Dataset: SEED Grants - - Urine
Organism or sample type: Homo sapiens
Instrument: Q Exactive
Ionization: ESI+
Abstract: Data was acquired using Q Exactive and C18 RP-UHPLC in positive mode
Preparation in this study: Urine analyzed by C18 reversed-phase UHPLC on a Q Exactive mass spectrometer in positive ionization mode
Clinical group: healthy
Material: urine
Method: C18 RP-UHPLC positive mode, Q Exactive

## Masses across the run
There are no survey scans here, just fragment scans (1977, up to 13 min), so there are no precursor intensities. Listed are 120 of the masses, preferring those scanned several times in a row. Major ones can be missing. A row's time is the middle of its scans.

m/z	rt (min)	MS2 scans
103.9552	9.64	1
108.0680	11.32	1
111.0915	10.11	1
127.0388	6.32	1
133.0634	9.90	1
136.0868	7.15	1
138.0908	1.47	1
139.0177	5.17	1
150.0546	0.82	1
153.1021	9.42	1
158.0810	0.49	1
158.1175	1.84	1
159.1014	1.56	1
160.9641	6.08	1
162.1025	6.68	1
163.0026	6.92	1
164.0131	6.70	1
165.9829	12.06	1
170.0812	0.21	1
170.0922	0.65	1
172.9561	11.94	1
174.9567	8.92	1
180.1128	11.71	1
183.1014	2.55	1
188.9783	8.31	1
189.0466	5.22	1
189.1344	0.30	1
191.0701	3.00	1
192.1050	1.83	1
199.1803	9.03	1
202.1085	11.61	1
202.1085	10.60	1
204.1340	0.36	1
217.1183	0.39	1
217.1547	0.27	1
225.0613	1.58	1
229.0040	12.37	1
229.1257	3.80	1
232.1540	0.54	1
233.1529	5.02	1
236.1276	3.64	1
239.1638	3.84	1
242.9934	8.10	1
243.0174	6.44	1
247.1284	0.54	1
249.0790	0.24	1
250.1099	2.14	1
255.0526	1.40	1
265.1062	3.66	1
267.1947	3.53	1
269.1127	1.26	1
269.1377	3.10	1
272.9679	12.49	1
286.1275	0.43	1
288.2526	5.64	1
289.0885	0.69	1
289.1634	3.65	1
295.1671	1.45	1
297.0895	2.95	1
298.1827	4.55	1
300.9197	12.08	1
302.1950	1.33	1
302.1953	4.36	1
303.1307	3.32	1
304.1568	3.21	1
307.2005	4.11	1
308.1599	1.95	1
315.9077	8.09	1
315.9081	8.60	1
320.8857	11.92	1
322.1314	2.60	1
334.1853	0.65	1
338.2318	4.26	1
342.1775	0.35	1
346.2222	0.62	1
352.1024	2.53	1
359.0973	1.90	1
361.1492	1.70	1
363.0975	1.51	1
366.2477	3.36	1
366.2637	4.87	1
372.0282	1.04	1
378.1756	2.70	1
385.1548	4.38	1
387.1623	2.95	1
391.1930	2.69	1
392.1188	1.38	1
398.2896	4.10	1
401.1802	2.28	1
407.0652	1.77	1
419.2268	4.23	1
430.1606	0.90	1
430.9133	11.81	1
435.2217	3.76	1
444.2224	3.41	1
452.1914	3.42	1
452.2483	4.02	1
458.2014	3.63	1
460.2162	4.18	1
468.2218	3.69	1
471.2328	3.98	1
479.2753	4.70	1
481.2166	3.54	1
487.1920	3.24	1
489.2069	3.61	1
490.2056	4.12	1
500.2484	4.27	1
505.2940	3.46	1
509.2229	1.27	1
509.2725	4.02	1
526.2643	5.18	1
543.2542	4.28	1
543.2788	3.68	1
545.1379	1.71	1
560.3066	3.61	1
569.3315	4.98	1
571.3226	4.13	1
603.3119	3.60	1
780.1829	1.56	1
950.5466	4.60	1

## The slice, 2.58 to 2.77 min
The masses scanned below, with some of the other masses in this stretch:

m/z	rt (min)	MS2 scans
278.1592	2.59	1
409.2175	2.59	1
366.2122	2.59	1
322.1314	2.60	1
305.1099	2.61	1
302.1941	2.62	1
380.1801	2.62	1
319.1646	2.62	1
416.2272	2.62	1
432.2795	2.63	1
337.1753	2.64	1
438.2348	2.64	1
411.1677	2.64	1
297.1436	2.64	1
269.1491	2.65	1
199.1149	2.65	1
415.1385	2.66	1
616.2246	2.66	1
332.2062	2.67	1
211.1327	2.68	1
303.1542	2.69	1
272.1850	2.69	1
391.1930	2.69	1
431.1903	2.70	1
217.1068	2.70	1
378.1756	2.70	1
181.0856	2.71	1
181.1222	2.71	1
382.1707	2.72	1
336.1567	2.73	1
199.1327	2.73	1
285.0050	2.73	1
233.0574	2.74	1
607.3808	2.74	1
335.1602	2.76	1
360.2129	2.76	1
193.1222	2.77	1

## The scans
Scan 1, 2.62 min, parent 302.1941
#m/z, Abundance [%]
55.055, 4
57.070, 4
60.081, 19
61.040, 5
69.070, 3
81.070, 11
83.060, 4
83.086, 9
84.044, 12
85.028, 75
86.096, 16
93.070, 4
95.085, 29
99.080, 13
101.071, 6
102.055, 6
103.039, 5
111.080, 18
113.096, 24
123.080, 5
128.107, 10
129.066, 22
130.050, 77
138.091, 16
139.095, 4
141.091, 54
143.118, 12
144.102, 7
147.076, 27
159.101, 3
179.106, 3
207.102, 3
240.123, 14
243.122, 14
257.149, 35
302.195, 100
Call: Precursor loses C3H9N to 243.122. Fragments with one fitting formula: 143.118 C7H15N2O+, 141.091 C8H13O2+, 138.091 C8H12NO+, 128.107 C7H14NO+, 111.080 C7H11O+, 103.039 C4H7O3+, 102.055 C4H8NO2+, 101.071 C4H9N2O+, 99.080 C6H11O+, 95.085 C7H11+, 86.096 C5H12N+, 85.028 C4H5O2+, 84.044 C4H6NO+, 83.086 C6H11+, 83.060 C4H7N2+, 81.070 C6H9+, 60.081 C3H10N+, 55.055 C4H7+. Commonly read as 86.096 (leucine or isoleucine immonium), 85.028 (the acylcarnitine marker), 84.044 (glutamate or glutamine fragment), though other structures fit. No formula scored well. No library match.

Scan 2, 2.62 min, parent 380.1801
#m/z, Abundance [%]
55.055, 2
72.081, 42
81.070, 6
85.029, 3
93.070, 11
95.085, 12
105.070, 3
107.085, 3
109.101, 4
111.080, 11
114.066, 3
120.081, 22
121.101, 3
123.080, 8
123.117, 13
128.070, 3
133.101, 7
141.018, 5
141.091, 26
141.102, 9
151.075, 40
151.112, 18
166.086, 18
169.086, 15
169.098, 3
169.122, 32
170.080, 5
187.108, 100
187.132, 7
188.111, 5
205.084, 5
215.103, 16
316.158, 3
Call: [M+H]+ of C18H25N3O6; a weak lead is Asp-Val-Phe, CC(C)C(NC(=O)C(N)CC(=O)O)C(=O)NC(Cc1ccccc1)C(=O)O or something close to it. This scan alone may not settle the call.
Annotated peaks: 72.081 C4H10N+; 81.070 C6H9+; 93.070 C7H9+; 95.085 C7H11+; 111.080 C7H11O+; 120.081 C8H10N+; 123.080 C8H11O+; 123.117 C9H15+; 133.101 C10H13+; 141.018 C6H5O4+; 141.091 C8H13O2+; 141.102 C7H13N2O+; 151.075 C9H11O2+; 151.112 C10H15O+; 166.086 C9H12NO2+; 169.086 C9H13O3+; 169.122 C10H17O2+; 170.080 C8H12NO3+; 187.108 C8H15N2O3+; 215.103 C9H15N2O4+
Ranked candidates for C18H25N3O6 [M+H]+: Asp-Val-Phe, CC(C)C(NC(=O)C(N)CC(=O)O)C(=O)NC(Cc1ccccc1)C(=O)O 24%; something else 76%

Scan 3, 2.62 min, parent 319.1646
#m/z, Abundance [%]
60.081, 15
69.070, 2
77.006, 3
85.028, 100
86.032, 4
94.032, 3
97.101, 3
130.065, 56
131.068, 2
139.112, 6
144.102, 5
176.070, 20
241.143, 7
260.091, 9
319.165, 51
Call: Likely C[N+](C)(C)CC(CC(=O)[O-])OC(=O)Cc1c[nH]c2ccccc12 (C17H22N2O4, [M+H]+).
Annotated peaks: 60.081 C3H10N+ protonated trimethylamine; 85.028 C4H5O2+ acylcarnitine marker; 130.065 C9H8N+ indolylmethyl (quinolinium); 139.112 C9H15O+; 144.102 C7H14NO2+ from *C(CC(=O)[O-])C[N+](C)(C)C; 176.070 C10H10NO2+ from *OC(=O)Cc1c[nH]c2ccccc12; 241.143 C13H21O4+; 260.091 C14H14NO4+; 319.165 C17H23N2O4+ (precursor)
Ranked candidates for C17H22N2O4 [M+H]+: C[N+](C)(C)CC(CC(=O)[O-])OC(=O)Cc1c[nH]c2ccccc12 72%; something else 28%

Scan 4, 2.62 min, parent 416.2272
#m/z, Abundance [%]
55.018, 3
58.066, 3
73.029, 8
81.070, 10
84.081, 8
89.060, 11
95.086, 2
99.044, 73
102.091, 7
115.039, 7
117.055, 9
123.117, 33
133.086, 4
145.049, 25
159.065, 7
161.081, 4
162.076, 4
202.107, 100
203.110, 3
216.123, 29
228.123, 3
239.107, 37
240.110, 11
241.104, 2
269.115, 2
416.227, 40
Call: Ion formula probably C20H34NO8+.
Annotated peaks: 73.029 C3H5O2+; 81.070 C6H9+; 84.081 C5H10N+; 89.060 C4H9O2+; 99.044 C5H7O2+; 102.091 C5H12NO+; 115.039 C5H7O3+; 117.055 C5H9O3+; 123.117 C9H15+; 133.086 C6H13O3+; 145.049 C6H9O4+; 159.065 C7H11O4+; 162.076 C6H12NO4+; 202.107 C9H16NO4+; 216.123 C10H18NO4+; 416.227 C20H34NO8+ (precursor)

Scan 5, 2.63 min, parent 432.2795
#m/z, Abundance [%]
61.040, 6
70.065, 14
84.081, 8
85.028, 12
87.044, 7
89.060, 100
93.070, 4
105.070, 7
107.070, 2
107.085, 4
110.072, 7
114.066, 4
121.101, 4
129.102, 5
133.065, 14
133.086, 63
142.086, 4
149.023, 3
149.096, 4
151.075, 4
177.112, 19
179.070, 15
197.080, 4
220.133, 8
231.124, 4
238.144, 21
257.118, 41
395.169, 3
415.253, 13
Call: Tentatively Nonaethylene glycol, OCCOCCOCCOCCOCCOCCOCCOCCOCCO (C18H38O10, [M+NH4]+). This ion alone may not settle the call.
Annotated peaks: 85.028 C4H5O2+; 87.044 C4H7O2+; 89.060 C4H9O2+; 105.070 C8H9+; 121.101 C9H13+; 133.065 C9H9O+; 133.086 C6H13O3+; 149.096 C10H13O+; 177.112 C8H17O4+; 179.070 C10H11O3+; 197.080 C10H13O4+; 220.133 C13H18NO2+; 415.253 C18H39O10+

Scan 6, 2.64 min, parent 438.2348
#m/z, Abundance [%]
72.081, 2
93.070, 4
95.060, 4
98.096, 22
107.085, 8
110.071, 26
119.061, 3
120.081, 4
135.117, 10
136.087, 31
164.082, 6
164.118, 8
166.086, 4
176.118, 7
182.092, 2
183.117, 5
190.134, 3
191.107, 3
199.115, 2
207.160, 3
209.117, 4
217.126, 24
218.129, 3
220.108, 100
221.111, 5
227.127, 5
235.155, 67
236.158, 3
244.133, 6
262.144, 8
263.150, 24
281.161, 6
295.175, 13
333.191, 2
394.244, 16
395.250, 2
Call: Precursor loses CO2 to 394.244, C8H13NO5 to 235.155. Fragments with one fitting formula: 164.118 C9H14N3+, 136.087 C7H10N3+, 135.117 C10H15+, 110.071 C5H8N3+, 107.085 C8H11+, 98.096 C6H12N+. Commonly read as 110.071 (histidine immonium), though other structures fit. No formula scored well. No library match.

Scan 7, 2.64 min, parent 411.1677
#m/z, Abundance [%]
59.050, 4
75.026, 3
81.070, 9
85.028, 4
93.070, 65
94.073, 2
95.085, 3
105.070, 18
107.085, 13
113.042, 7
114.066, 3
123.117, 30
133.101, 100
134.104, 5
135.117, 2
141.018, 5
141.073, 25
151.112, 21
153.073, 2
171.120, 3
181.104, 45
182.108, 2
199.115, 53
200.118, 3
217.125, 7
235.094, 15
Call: Fragments with one fitting formula: 151.112 C10H15O+, 133.101 C10H13+, 123.117 C9H15+, 107.085 C8H11+, 105.070 C8H9+, 93.070 C7H9+, 81.070 C6H9+. Tentative formulas, best first: C17H31O9S+, score 0.41. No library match.

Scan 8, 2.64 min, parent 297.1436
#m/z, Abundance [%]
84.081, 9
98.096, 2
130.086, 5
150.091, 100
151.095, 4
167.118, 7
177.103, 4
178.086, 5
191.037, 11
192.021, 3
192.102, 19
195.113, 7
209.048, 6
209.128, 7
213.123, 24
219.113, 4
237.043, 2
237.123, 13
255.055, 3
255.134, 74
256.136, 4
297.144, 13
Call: Ion formula probably C14H21N2O5+.
Annotated peaks: 84.081 C5H10N+; 130.086 C6H12NO2+; 150.091 C9H12NO+; 167.118 C9H15N2O+; 178.086 C10H12NO2+; 192.102 C11H14NO2+; 195.113 C10H15N2O2+; 209.128 C11H17N2O2+; 213.123 C10H17N2O3+; 237.123 C12H17N2O3+; 255.134 C12H19N2O4+; 297.144 C14H21N2O5+ (precursor)

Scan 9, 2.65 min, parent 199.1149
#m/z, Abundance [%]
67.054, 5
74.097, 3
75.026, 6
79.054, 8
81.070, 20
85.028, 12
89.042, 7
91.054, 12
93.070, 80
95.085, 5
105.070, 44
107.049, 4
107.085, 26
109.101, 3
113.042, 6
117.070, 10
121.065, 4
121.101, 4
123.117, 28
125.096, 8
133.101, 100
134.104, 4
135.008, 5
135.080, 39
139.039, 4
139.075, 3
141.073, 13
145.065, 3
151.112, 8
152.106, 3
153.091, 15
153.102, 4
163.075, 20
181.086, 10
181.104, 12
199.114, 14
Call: Composition C11H19OS+; not identified further.
Annotated peaks: 67.054 C5H7+; 75.026 C3H7S+; 79.054 C6H7+; 81.070 C6H9+; 89.042 C4H9S+; 91.054 C7H7+; 93.070 C7H9+; 95.085 C7H11+; 105.070 C8H9+; 107.049 C7H7O+; 107.085 C8H11+; 113.042 C6H9S+; 117.070 C9H9+; 121.065 C8H9O+; 123.117 C9H15+; 125.096 C8H13O+; 133.101 C10H13+; 135.080 C9H11O+; 141.073 C8H13S+; 151.112 C10H15O+; 181.104 C11H17S+; 199.114 C11H19OS+ (precursor)

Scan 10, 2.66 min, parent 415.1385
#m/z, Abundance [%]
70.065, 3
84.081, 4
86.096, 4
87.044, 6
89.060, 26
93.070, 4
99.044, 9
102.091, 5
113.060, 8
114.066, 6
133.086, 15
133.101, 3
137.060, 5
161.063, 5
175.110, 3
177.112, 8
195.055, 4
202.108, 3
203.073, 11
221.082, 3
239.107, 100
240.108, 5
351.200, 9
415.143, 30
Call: Ion formula probably C22H23O8+.
Annotated peaks: 87.044 C4H7O2+; 89.060 C4H9O2+; 99.044 C5H7O2+; 113.060 C6H9O2+; 133.086 C6H13O3+; 137.060 C8H9O2+; 239.107 C16H15O2+

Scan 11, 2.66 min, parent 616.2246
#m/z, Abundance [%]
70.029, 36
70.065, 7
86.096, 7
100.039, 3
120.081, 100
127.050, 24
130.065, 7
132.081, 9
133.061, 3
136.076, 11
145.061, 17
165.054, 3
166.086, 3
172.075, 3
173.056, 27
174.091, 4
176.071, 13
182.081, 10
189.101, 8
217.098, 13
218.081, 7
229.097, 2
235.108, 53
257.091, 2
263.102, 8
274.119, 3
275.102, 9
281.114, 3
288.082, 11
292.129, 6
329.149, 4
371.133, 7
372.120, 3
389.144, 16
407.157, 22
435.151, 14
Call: Ion C28H34N5O11+, likely [M+H]+ of C28H33N5O11; structure open. Class: Polypeptides.
Annotated peaks: 70.029 C3H4NO+; 70.065 C4H8N+; 86.096 C5H12N+; 120.081 C8H10N+; 127.050 C5H7N2O2+; 130.065 C9H8N+; 132.081 C9H10N+; 136.076 C8H10NO+; 145.061 C5H9N2O3+; 173.056 C6H9N2O4+; 176.071 C10H10NO2+; 182.081 C9H12NO3+; 189.101 C11H13N2O+; 217.098 C12H13N2O2+; 218.081 C12H12NO3+; 235.108 C12H15N2O3+; 263.102 C13H15N2O4+; 275.102 C14H15N2O4+; 292.129 C14H18N3O4+; 389.144 C17H25O10+; 407.157 C18H23N4O7+; 435.151 C19H23N4O8+
Ranked candidates for C28H33N5O11 [M+H]+: NC(CC(=O)O)C(=O)NCC(=O)NC(CC(=O)O)C(=O)NC(Cc1ccccc1)C(=O)NC(Cc1ccc(O)cc1)C(=O)O (in silico) 21%; something else 79%

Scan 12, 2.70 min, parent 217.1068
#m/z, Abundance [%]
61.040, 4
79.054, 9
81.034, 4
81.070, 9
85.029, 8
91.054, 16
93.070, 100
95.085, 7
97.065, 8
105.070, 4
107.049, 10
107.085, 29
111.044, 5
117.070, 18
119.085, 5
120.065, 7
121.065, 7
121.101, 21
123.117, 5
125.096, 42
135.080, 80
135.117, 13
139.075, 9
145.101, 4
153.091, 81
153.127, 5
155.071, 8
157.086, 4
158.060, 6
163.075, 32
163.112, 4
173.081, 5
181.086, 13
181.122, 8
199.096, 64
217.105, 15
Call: Level 3: related to the [M+H]+ ion of Alyxialactone, CC1C(O)CC2C(CO)C(=O)OCC12, with +O (+15.9949 Da). So [M+H]+ of C10H16O5. Treat the relationship as a lead only.
Annotated peaks: 79.054 C6H7+; 81.070 C6H9+; 91.054 C7H7+; 93.070 C7H9+; 95.085 C7H11+; 97.065 C6H9O+; 105.070 C8H9+; 107.049 C7H7O+; 107.085 C8H11+; 117.070 C9H9+; 119.085 C9H11+; 121.065 C8H9O+; 121.101 C9H13+; 125.096 C8H13O+; 135.080 C9H11O+; 139.075 C8H11O2+; 153.091 C9H13O2+; 163.075 C10H11O2+; 181.086 C10H13O3+; 199.096 C10H15O4+; 217.105 C10H17O5+ (precursor)

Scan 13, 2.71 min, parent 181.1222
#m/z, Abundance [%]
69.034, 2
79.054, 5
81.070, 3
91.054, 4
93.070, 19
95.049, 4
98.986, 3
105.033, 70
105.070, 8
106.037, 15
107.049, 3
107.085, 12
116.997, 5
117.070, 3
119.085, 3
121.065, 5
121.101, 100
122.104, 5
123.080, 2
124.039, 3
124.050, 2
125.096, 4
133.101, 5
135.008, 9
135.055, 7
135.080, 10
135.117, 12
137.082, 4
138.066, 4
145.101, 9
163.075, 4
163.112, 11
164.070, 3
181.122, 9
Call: Composition C11H17O2+; not identified further.
Annotated peaks: 79.054 C6H7+; 91.054 C7H7+; 93.070 C7H9+; 95.049 C6H7O+; 105.070 C8H9+; 107.085 C8H11+; 121.065 C8H9O+; 121.101 C9H13+; 125.096 C8H13O+; 133.101 C10H13+; 135.080 C9H11O+; 135.117 C10H15+; 145.101 C11H13+; 163.112 C11H15O+; 181.122 C11H17O2+ (precursor)

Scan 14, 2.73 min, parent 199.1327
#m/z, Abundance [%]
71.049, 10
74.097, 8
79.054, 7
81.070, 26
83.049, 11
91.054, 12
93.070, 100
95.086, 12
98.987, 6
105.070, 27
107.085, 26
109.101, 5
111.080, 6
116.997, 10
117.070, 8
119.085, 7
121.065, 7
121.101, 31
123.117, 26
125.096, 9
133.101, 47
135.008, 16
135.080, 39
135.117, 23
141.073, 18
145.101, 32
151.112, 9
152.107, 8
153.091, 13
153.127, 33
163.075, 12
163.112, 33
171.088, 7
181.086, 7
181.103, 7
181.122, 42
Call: Composition C11H19O3+; not identified further.
Annotated peaks: 71.049 C4H7O+; 79.054 C6H7+; 81.070 C6H9+; 83.049 C5H7O+; 91.054 C7H7+; 93.070 C7H9+; 95.086 C7H11+; 105.070 C8H9+; 107.085 C8H11+; 109.101 C8H13+; 111.080 C7H11O+; 117.070 C9H9+; 119.085 C9H11+; 121.065 C8H9O+; 121.101 C9H13+; 123.117 C9H15+; 125.096 C8H13O+; 133.101 C10H13+; 135.080 C9H11O+; 135.117 C10H15+; 145.101 C11H13+; 151.112 C10H15O+; 153.091 C9H13O2+; 153.127 C10H17O+; 163.112 C11H15O+; 181.122 C11H17O2+

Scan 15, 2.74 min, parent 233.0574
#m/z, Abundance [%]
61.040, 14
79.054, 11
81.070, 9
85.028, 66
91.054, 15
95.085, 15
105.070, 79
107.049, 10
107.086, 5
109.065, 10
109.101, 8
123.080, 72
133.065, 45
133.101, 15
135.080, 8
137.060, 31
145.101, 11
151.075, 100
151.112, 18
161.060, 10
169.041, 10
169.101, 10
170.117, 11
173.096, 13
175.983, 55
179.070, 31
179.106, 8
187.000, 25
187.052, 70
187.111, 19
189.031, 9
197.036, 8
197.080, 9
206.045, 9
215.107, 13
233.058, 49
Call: Ion formula probably C10H14ClO4+.
Annotated peaks: 79.054 C6H7+; 81.070 C6H9+; 85.028 C4H5O2+; 91.054 C7H7+; 95.085 C7H11+; 105.070 C8H9+; 107.049 C7H7O+; 107.086 C8H11+; 109.065 C7H9O+; 109.101 C8H13+; 123.080 C8H11O+; 133.065 C9H9O+; 135.080 C9H11O+; 137.060 C8H9O2+; 151.075 C9H11O2+; 161.060 C10H9O2+; 169.041 C9H10ClO+; 179.070 C10H11O3+; 187.052 C9H12ClO2+; 189.031 C8H10ClO3+; 197.036 C10H10ClO2+; 197.080 C10H13O4+; 233.058 C10H14ClO4+ (precursor)

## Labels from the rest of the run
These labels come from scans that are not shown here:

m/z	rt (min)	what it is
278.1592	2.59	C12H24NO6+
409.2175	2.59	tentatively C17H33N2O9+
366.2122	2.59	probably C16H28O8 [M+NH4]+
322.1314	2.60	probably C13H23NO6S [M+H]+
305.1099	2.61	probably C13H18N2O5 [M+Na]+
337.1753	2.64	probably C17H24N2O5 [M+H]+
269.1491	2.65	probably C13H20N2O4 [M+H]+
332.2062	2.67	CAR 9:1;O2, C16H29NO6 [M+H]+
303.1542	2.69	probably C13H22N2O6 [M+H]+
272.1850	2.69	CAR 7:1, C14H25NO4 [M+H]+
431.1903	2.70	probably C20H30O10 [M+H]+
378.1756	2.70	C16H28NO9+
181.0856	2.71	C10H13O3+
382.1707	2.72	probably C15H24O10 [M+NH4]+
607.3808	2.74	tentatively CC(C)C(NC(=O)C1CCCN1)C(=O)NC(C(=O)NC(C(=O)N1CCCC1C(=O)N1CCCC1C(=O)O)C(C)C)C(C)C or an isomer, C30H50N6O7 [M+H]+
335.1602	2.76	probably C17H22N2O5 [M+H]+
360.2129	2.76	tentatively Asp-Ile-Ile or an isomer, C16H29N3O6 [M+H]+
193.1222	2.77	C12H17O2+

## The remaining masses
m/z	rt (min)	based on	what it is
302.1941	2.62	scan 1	unassigned
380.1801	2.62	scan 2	tentatively Asp-Val-Phe or an isomer, C18H25N3O6 [M+H]+
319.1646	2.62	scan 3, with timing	likely C[N+](C)(C)CC(CC(=O)[O-])OC(=O)Cc1c[nH]c2ccccc12, C17H22N2O4 [M+H]+, though it may just be [M+H-H2O]+ of the molecule that gives 337.1753 (C17H24N2O5)
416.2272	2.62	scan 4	tentatively C20H34NO8+
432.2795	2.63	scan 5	tentatively Nonaethylene glycol, C18H38O10 [M+NH4]+, usually a lab contaminant
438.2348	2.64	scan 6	unassigned
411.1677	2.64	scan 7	unassigned
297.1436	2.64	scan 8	tentatively C14H21N2O5+
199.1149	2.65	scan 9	C11H19OS+
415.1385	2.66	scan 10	tentatively C22H23O8+
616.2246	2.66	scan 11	probably C28H33N5O11 [M+H]+
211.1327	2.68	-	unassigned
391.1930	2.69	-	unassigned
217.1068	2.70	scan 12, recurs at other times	probably C10H16O5 [M+H]+ (perhaps background, or a peak's tail)
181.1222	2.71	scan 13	C11H17O2+
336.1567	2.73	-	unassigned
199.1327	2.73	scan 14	C11H19O3+
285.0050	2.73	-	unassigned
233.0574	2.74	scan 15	tentatively C10H14ClO4+